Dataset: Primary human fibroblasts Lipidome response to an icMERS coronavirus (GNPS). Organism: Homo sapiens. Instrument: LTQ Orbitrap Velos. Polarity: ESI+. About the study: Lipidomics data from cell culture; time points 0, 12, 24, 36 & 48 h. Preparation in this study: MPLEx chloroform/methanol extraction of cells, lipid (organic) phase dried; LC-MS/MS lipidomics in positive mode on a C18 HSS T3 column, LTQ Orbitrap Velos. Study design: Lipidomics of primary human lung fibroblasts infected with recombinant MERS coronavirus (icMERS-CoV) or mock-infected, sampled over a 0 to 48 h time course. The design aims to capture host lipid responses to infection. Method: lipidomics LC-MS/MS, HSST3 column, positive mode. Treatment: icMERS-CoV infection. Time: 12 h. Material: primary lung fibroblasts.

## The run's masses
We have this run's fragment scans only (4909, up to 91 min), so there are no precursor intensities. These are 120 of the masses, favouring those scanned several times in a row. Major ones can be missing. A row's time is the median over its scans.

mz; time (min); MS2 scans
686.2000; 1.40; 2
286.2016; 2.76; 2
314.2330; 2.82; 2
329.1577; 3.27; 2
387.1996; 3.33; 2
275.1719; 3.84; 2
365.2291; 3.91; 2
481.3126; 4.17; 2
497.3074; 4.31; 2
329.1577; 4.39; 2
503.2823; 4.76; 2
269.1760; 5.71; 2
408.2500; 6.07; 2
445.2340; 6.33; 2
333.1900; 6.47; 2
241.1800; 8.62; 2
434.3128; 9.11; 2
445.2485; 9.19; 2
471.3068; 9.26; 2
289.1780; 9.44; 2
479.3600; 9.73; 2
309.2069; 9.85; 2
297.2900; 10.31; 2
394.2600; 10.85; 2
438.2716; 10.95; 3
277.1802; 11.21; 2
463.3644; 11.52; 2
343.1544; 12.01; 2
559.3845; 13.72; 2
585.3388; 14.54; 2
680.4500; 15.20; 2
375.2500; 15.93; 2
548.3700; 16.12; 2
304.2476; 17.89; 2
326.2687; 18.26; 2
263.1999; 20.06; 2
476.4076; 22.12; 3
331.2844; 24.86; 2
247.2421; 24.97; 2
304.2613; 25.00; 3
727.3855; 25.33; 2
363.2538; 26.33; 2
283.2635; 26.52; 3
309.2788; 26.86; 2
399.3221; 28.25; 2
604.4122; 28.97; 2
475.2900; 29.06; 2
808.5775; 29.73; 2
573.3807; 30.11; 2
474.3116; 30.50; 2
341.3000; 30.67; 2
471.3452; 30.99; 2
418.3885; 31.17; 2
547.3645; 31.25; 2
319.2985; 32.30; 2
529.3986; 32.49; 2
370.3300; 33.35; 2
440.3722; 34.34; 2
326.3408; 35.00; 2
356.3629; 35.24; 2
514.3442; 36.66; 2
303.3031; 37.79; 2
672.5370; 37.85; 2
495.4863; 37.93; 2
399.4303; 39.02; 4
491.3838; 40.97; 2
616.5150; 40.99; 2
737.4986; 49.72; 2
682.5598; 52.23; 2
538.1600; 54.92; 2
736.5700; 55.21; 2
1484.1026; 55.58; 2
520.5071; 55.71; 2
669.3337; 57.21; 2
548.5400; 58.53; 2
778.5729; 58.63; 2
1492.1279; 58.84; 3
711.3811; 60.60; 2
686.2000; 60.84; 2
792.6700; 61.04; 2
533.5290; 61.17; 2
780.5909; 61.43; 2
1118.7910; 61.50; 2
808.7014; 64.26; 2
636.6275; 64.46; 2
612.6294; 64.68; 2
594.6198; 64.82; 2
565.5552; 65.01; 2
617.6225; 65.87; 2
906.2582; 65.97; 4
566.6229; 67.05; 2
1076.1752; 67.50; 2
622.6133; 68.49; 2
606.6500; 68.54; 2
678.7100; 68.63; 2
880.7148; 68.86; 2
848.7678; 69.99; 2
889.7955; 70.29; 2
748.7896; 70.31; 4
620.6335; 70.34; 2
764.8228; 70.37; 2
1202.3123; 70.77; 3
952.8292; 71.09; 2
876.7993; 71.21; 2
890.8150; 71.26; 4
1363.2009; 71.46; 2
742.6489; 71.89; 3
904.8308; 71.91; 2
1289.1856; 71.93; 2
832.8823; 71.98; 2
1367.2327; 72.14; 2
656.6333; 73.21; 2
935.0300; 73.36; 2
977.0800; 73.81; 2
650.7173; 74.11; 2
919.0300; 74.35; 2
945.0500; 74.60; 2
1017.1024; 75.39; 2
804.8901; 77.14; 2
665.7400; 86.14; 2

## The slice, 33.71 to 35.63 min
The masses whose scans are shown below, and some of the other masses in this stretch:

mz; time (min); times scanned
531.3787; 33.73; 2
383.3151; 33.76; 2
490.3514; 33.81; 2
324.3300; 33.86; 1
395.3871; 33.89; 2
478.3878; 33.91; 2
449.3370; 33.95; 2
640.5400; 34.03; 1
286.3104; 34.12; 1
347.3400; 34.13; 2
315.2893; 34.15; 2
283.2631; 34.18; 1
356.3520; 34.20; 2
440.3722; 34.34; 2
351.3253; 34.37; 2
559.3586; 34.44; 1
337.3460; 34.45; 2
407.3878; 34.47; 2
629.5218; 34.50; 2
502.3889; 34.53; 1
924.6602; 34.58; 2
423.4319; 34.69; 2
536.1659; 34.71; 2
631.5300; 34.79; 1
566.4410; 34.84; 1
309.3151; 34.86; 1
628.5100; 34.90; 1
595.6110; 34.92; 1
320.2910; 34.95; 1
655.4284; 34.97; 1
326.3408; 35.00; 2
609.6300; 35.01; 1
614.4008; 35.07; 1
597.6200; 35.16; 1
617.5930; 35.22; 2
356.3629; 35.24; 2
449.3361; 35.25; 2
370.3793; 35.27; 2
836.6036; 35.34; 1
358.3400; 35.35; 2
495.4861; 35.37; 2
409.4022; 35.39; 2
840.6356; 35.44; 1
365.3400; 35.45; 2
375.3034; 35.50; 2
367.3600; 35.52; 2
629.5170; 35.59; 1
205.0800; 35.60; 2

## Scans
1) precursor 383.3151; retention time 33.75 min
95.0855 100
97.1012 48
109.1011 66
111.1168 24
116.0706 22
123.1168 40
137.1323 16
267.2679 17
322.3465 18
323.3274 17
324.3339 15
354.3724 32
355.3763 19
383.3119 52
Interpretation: Best ion formula, uncertain: C23H43O4+.
Fragment ions: 383.3119 C23H43O4+ precursor; 267.2679 C18H35O+; 137.1323 C10H17+; 123.1168 C9H15+; 111.1168 C8H15+; 109.1011 C8H13+; 97.1012 C7H13+; 95.0855 C7H11+

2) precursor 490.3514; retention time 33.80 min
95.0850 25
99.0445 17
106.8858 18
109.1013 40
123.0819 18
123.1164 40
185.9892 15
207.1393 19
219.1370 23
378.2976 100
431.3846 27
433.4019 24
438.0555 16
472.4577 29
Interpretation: Best ion formula, uncertain: C29H48NO5+. This scan alone may not settle the call.
Fragment ions: 378.2976 C23H40NO3+; 219.1370 C14H19O2+; 207.1393 C13H19O2+; 123.1164 C9H15+; 123.0819 C8H11O+; 109.1013 C8H13+; 99.0445 C5H7O2+; 95.0850 C7H11+

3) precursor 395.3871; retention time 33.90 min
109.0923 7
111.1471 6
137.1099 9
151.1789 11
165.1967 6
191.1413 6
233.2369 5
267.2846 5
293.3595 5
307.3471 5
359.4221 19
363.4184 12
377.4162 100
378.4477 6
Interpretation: Composition C26H51O2+; not identified further. This scan alone may not settle the call. Much of the strong signal is not assigned to this ion.

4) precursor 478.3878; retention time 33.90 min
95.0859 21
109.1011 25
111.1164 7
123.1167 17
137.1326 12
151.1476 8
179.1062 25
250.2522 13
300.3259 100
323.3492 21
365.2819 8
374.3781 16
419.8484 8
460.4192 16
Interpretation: Best ion formula, uncertain: C29H52NO4+.
Fragment ions: 374.3781 C26H48N+; 365.2819 C26H37O+; 300.3259 C19H42NO+; 250.2522 C17H32N+; 179.1062 C11H15O2+; 151.1476 C11H19+; 137.1326 C10H17+; 123.1167 C9H15+; 111.1164 C8H15+; 109.1011 C8H13+; 95.0859 C7H11+

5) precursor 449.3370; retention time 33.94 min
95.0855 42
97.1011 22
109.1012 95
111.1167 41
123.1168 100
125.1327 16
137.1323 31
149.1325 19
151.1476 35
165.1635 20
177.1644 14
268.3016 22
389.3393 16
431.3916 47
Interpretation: Small ions: 149.1325 C11H17+, 137.1323 C10H17+, 125.1327 C9H17+, 123.1168 C9H15+, 111.1167 C8H15+, 109.1012 C8H13+, 97.1011 C7H13+, 95.0855 C7H11+.

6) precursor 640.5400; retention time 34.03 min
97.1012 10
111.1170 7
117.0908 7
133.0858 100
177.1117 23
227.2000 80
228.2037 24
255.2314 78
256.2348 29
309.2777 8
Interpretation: [M+NH4]+ of C34H70O9; a weak lead is CCCCCCCCCCCCCCCCCCOCCOCCOCCOCCOCCOCCOCCOCCO or something close to it. Class: Organooxygen compounds.
Fragment ions: 309.2777 C20H37O2+; 255.2314 C16H31O2+; 227.2000 C14H27O2+; 117.0908 C6H13O2+; 111.1170 C8H15+; 97.1012 C7H13+

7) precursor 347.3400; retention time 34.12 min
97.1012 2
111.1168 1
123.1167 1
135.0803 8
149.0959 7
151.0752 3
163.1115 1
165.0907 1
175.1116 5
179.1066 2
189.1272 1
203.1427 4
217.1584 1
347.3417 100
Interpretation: Small ions: 123.1167 C9H15+, 111.1168 C8H15+, 97.1012 C7H13+.

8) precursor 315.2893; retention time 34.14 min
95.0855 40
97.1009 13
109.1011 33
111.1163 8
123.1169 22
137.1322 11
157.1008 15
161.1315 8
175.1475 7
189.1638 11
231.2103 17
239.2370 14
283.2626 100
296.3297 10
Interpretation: [M+H]+ of C19H38O3; a weak lead is 2-methoxyethyl hexadecanoate, CCCCCCCCCCCCCCCC(=O)OCCOC or something close to it.
Fragment ions: 283.2626 C18H35O2+; 239.2370 C16H31O+; 231.2103 C17H27+; 161.1315 C12H17+; 137.1322 C10H17+; 123.1169 C9H15+; 111.1163 C8H15+; 109.1011 C8H13+; 97.1009 C7H13+; 95.0855 C7H11+
Ranked candidates for C19H38O3 [M+H]+: 2-methoxyethyl hexadecanoate, CCCCCCCCCCCCCCCC(=O)OCCOC (0.22); none of these (0.78)

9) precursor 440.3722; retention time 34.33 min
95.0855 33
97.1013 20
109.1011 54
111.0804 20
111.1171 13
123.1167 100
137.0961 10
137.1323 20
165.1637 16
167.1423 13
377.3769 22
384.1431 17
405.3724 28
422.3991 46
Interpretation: Best ion formula, uncertain: C26H50NO4+.
Fragment ions: 167.1423 C11H19O+; 165.1637 C12H21+; 137.1323 C10H17+; 137.0961 C9H13O+; 123.1167 C9H15+; 111.1171 C8H15+; 111.0804 C7H11O+; 109.1011 C8H13+; 97.1013 C7H13+; 95.0855 C7H11+

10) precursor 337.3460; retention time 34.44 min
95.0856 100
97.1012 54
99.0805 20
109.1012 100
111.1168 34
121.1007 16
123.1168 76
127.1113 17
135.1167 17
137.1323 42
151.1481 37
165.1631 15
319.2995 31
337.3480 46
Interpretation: C23H45O+; most likely C23H44O as [M+H]+. No structure assigned.
Fragment ions: 337.3480 C23H45O+ precursor; 165.1631 C12H21+; 151.1481 C11H19+; 137.1323 C10H17+; 135.1167 C10H15+; 127.1113 C8H15O+; 123.1168 C9H15+; 121.1007 C9H13+; 111.1168 C8H15+; 109.1012 C8H13+; 99.0805 C6H11O+; 97.1012 C7H13+; 95.0856 C7H11+
Ranked candidates for C23H44O [M+H]+: tricos-14-en-6-one, CCCCCCCCC=CCCCCCCCC(=O)CCCCC (0.09); tricos-14-en-2-one, CCCCCCCCC=CCCCCCCCCCCCC(C)=O (0.04); none of these (0.87)

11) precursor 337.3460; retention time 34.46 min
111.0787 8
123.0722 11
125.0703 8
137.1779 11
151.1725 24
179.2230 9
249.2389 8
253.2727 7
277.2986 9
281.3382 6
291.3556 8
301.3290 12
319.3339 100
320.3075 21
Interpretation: C23H45O+; most likely C23H44O as [M+H]+. No structure assigned. This scan alone may not settle the call.
Fragment ions: 319.3339 C23H43+
Ranked candidates for C23H44O [M+H]+: tricos-14-en-6-one, CCCCCCCCC=CCCCCCCCC(=O)CCCCC (0.07); tricos-14-en-2-one, CCCCCCCCC=CCCCCCCCCCCCC(C)=O (0.04); none of these (0.89)

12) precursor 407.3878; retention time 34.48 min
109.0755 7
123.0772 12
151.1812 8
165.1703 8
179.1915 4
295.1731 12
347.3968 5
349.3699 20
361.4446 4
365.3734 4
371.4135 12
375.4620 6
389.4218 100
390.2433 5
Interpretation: Composition C27H51O2+; not identified further. This scan alone may not settle the call. Much of the strong signal is not assigned to this ion.

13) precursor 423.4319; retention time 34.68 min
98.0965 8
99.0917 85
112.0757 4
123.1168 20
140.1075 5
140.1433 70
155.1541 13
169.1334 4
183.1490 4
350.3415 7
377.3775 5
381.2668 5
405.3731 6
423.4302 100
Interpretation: C27H55N2O+; most likely C27H54N2O as [M+H]+. No structure assigned.
Fragment ions: 423.4302 C27H55N2O+ precursor; 377.3775 C26H49O+; 350.3415 C23H44NO+; 183.1490 C10H19N2O+; 169.1334 C9H17N2O+; 155.1541 C9H19N2+; 140.1433 C9H18N+; 140.1075 C8H14NO+; 123.1168 C9H15+; 112.0757 C6H10NO+; 99.0917 C5H11N2+; 98.0965 C6H12N+
Ranked candidates for C27H54N2O [M+H]+: N-(2,2,6,6-tetramethylpiperidin-4-yl)octadecanamide, CCCCCCCCCCCCCCCCCC(=O)NC1CC(C)(C)NC(C)(C)C1 (0.46); none of these (0.54)

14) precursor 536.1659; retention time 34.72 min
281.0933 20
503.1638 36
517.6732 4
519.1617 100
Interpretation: Reads as siloxane background ion. This scan alone may not settle the call.

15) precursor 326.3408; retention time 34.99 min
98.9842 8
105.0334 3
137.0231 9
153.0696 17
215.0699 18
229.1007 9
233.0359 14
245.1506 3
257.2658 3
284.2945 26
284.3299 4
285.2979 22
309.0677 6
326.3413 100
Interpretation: Neutral losses: C2H2O to 284.3299, C3H6 to 284.2945.

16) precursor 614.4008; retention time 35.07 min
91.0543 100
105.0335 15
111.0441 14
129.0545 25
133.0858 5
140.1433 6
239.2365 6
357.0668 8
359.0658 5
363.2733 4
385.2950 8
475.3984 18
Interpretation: C36H56NO7+; most likely C36H52O7 as [M+NH4]+. No structure assigned.
Fragment ions: 385.2950 C22H41O5+; 363.2733 C19H39O6+; 239.2365 C16H31O+; 129.0545 C6H9O3+; 111.0441 C6H7O2+; 105.0335 C7H5O+; 91.0543 C7H7+
Ranked candidates for C36H52O7 [M+NH4]+: CCCCCCCCCCCCCCCC(=O)OCC(O)C1OC(c2ccccc2)OC2COC(c3ccccc3)OC21 (0.18); CC(C)CCCCCCCCCCCCC(=O)OCC(O)C1OC(c2ccccc2)OC2COC(c3ccccc3)OC21 (0.10); none of these (0.72)

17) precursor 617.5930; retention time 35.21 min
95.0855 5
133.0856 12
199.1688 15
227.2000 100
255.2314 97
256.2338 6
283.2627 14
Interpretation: Small ions: 95.0855 C7H11+. Tentative formulas, best first: C40H77N2O2+, score 0.08.

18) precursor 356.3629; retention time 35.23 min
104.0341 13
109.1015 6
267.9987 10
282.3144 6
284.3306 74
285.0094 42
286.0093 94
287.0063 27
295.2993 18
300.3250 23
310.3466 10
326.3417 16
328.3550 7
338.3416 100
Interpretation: Small ions: 109.1015 C8H13+, 104.0341 C3H6NO3+.

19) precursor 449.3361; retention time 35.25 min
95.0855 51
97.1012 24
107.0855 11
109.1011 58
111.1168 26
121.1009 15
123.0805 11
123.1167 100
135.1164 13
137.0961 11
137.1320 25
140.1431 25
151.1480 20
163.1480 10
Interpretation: Small ions: 163.1480 C12H19+, 151.1480 C11H19+, 140.1431 C9H18N+, 123.1167 C9H15+, 111.1168 C8H15+, 109.1011 C8H13+, 107.0855 C8H11+, 97.1012 C7H13+, 95.0855 C7H11+. Tentative formulas, best first: C26H45N2O4+, score 0.24.

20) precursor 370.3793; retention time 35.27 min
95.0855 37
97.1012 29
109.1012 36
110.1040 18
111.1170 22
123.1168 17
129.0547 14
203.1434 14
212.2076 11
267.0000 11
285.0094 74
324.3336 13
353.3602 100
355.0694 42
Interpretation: Small ions: 123.1168 C9H15+, 111.1170 C8H15+, 109.1012 C8H13+, 97.1012 C7H13+, 95.0855 C7H11+.

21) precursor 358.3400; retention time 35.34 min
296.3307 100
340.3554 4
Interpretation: Best ion formula, uncertain: C20H44N3O2+. This scan alone may not settle the call.

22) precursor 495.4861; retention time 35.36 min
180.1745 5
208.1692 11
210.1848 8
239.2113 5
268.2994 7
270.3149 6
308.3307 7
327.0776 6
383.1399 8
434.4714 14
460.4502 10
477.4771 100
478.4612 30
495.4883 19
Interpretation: C31H63N2O2+; most likely C31H62N2O2 as [M+H]+. No structure assigned.
Fragment ions: 495.4883 C31H63N2O2+ precursor; 478.4612 C31H60NO2+; 477.4771 C31H61N2O+; 460.4502 C31H58NO+; 434.4714 C30H60N+; 308.3307 C21H42N+; 270.3149 C18H40N+; 268.2994 C18H38N+; 239.2113 C14H27N2O+; 210.1848 C13H24NO+; 208.1692 C13H22NO+; 180.1745 C12H22N+

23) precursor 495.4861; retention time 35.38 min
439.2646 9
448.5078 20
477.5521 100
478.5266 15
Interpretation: Composition C31H63N2O2+; not identified further. This scan alone may not settle the call. Much of the strong signal is not assigned to this ion.

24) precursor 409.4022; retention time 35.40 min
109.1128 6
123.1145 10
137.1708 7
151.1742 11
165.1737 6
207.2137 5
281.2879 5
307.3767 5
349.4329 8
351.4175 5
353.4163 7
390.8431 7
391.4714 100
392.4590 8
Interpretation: Composition C27H53O2+; not identified further. This scan alone may not settle the call. Much of the strong signal is not assigned to this ion.

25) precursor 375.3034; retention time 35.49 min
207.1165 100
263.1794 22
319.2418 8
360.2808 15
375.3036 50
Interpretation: Best ion formula, uncertain: C28H39+.
Fragment ions: 375.3036 C28H39+ precursor; 319.2418 C24H31+; 263.1794 C20H23+; 207.1165 C16H15+

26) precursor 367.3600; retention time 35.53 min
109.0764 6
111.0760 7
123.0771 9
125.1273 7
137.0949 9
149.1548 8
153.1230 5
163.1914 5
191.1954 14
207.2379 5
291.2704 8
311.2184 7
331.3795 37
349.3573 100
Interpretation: Best ion formula, uncertain: C24H47O2+. This scan alone may not settle the call. Much of the strong signal is not assigned to this ion.

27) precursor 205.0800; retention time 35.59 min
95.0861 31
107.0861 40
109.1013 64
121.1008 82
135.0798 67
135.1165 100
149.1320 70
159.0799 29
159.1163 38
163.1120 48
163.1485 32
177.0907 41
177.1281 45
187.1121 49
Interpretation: Unassigned.

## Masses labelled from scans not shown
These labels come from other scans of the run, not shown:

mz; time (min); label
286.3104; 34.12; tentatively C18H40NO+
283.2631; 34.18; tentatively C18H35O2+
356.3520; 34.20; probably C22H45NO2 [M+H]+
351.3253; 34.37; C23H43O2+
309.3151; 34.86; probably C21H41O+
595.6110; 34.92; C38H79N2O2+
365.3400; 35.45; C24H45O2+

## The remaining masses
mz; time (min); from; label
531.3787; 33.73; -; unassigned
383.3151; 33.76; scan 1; tentatively C23H43O4+
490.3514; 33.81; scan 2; tentatively C29H48NO5+
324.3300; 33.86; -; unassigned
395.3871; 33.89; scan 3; probably C26H51O2+ (the spectrum may be mixed)
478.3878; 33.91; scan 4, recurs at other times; tentatively C29H52NO4+ (perhaps background, or a peak's tail)
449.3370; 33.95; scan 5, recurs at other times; unassigned (perhaps background, or a peak's tail)
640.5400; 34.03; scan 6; tentatively CCCCCCCCCCCCCCCCCCOCCOCCOCCOCCOCCOCCOCCOCCO or an isomer, C34H70O9 [M+NH4]+, usually a lab contaminant
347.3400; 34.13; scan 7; unassigned
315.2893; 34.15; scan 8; tentatively 2-methoxyethyl hexadecanoate or an isomer, C19H38O3 [M+H]+, usually a lab contaminant
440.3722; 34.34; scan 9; tentatively C26H50NO4+
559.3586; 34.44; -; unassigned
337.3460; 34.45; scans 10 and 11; probably C23H44O [M+H]+
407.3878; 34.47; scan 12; probably C27H51O2+ (the spectrum may be mixed)
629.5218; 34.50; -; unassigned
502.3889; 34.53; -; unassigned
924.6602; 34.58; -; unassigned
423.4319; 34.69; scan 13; probably C27H54N2O [M+H]+
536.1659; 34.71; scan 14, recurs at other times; probably a siloxane background ion (perhaps background, or a peak's tail)
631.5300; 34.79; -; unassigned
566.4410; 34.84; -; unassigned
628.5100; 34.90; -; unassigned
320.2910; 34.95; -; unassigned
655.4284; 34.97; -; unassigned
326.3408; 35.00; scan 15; unassigned
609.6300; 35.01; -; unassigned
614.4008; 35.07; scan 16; probably C36H52O7 [M+NH4]+
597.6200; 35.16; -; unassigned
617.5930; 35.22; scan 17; unassigned
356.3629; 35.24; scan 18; unassigned
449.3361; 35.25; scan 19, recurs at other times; unassigned (perhaps background, or a peak's tail)
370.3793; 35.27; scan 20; unassigned
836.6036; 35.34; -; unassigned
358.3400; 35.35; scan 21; tentatively C20H44N3O2+
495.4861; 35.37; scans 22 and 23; probably C31H62N2O2 [M+H]+
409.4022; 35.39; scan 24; probably C27H53O2+ (the spectrum may be mixed)
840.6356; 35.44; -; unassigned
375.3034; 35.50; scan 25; tentatively C28H39+
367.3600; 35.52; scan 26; tentatively C24H47O2+ (the spectrum may be mixed)
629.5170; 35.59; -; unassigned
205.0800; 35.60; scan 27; unassigned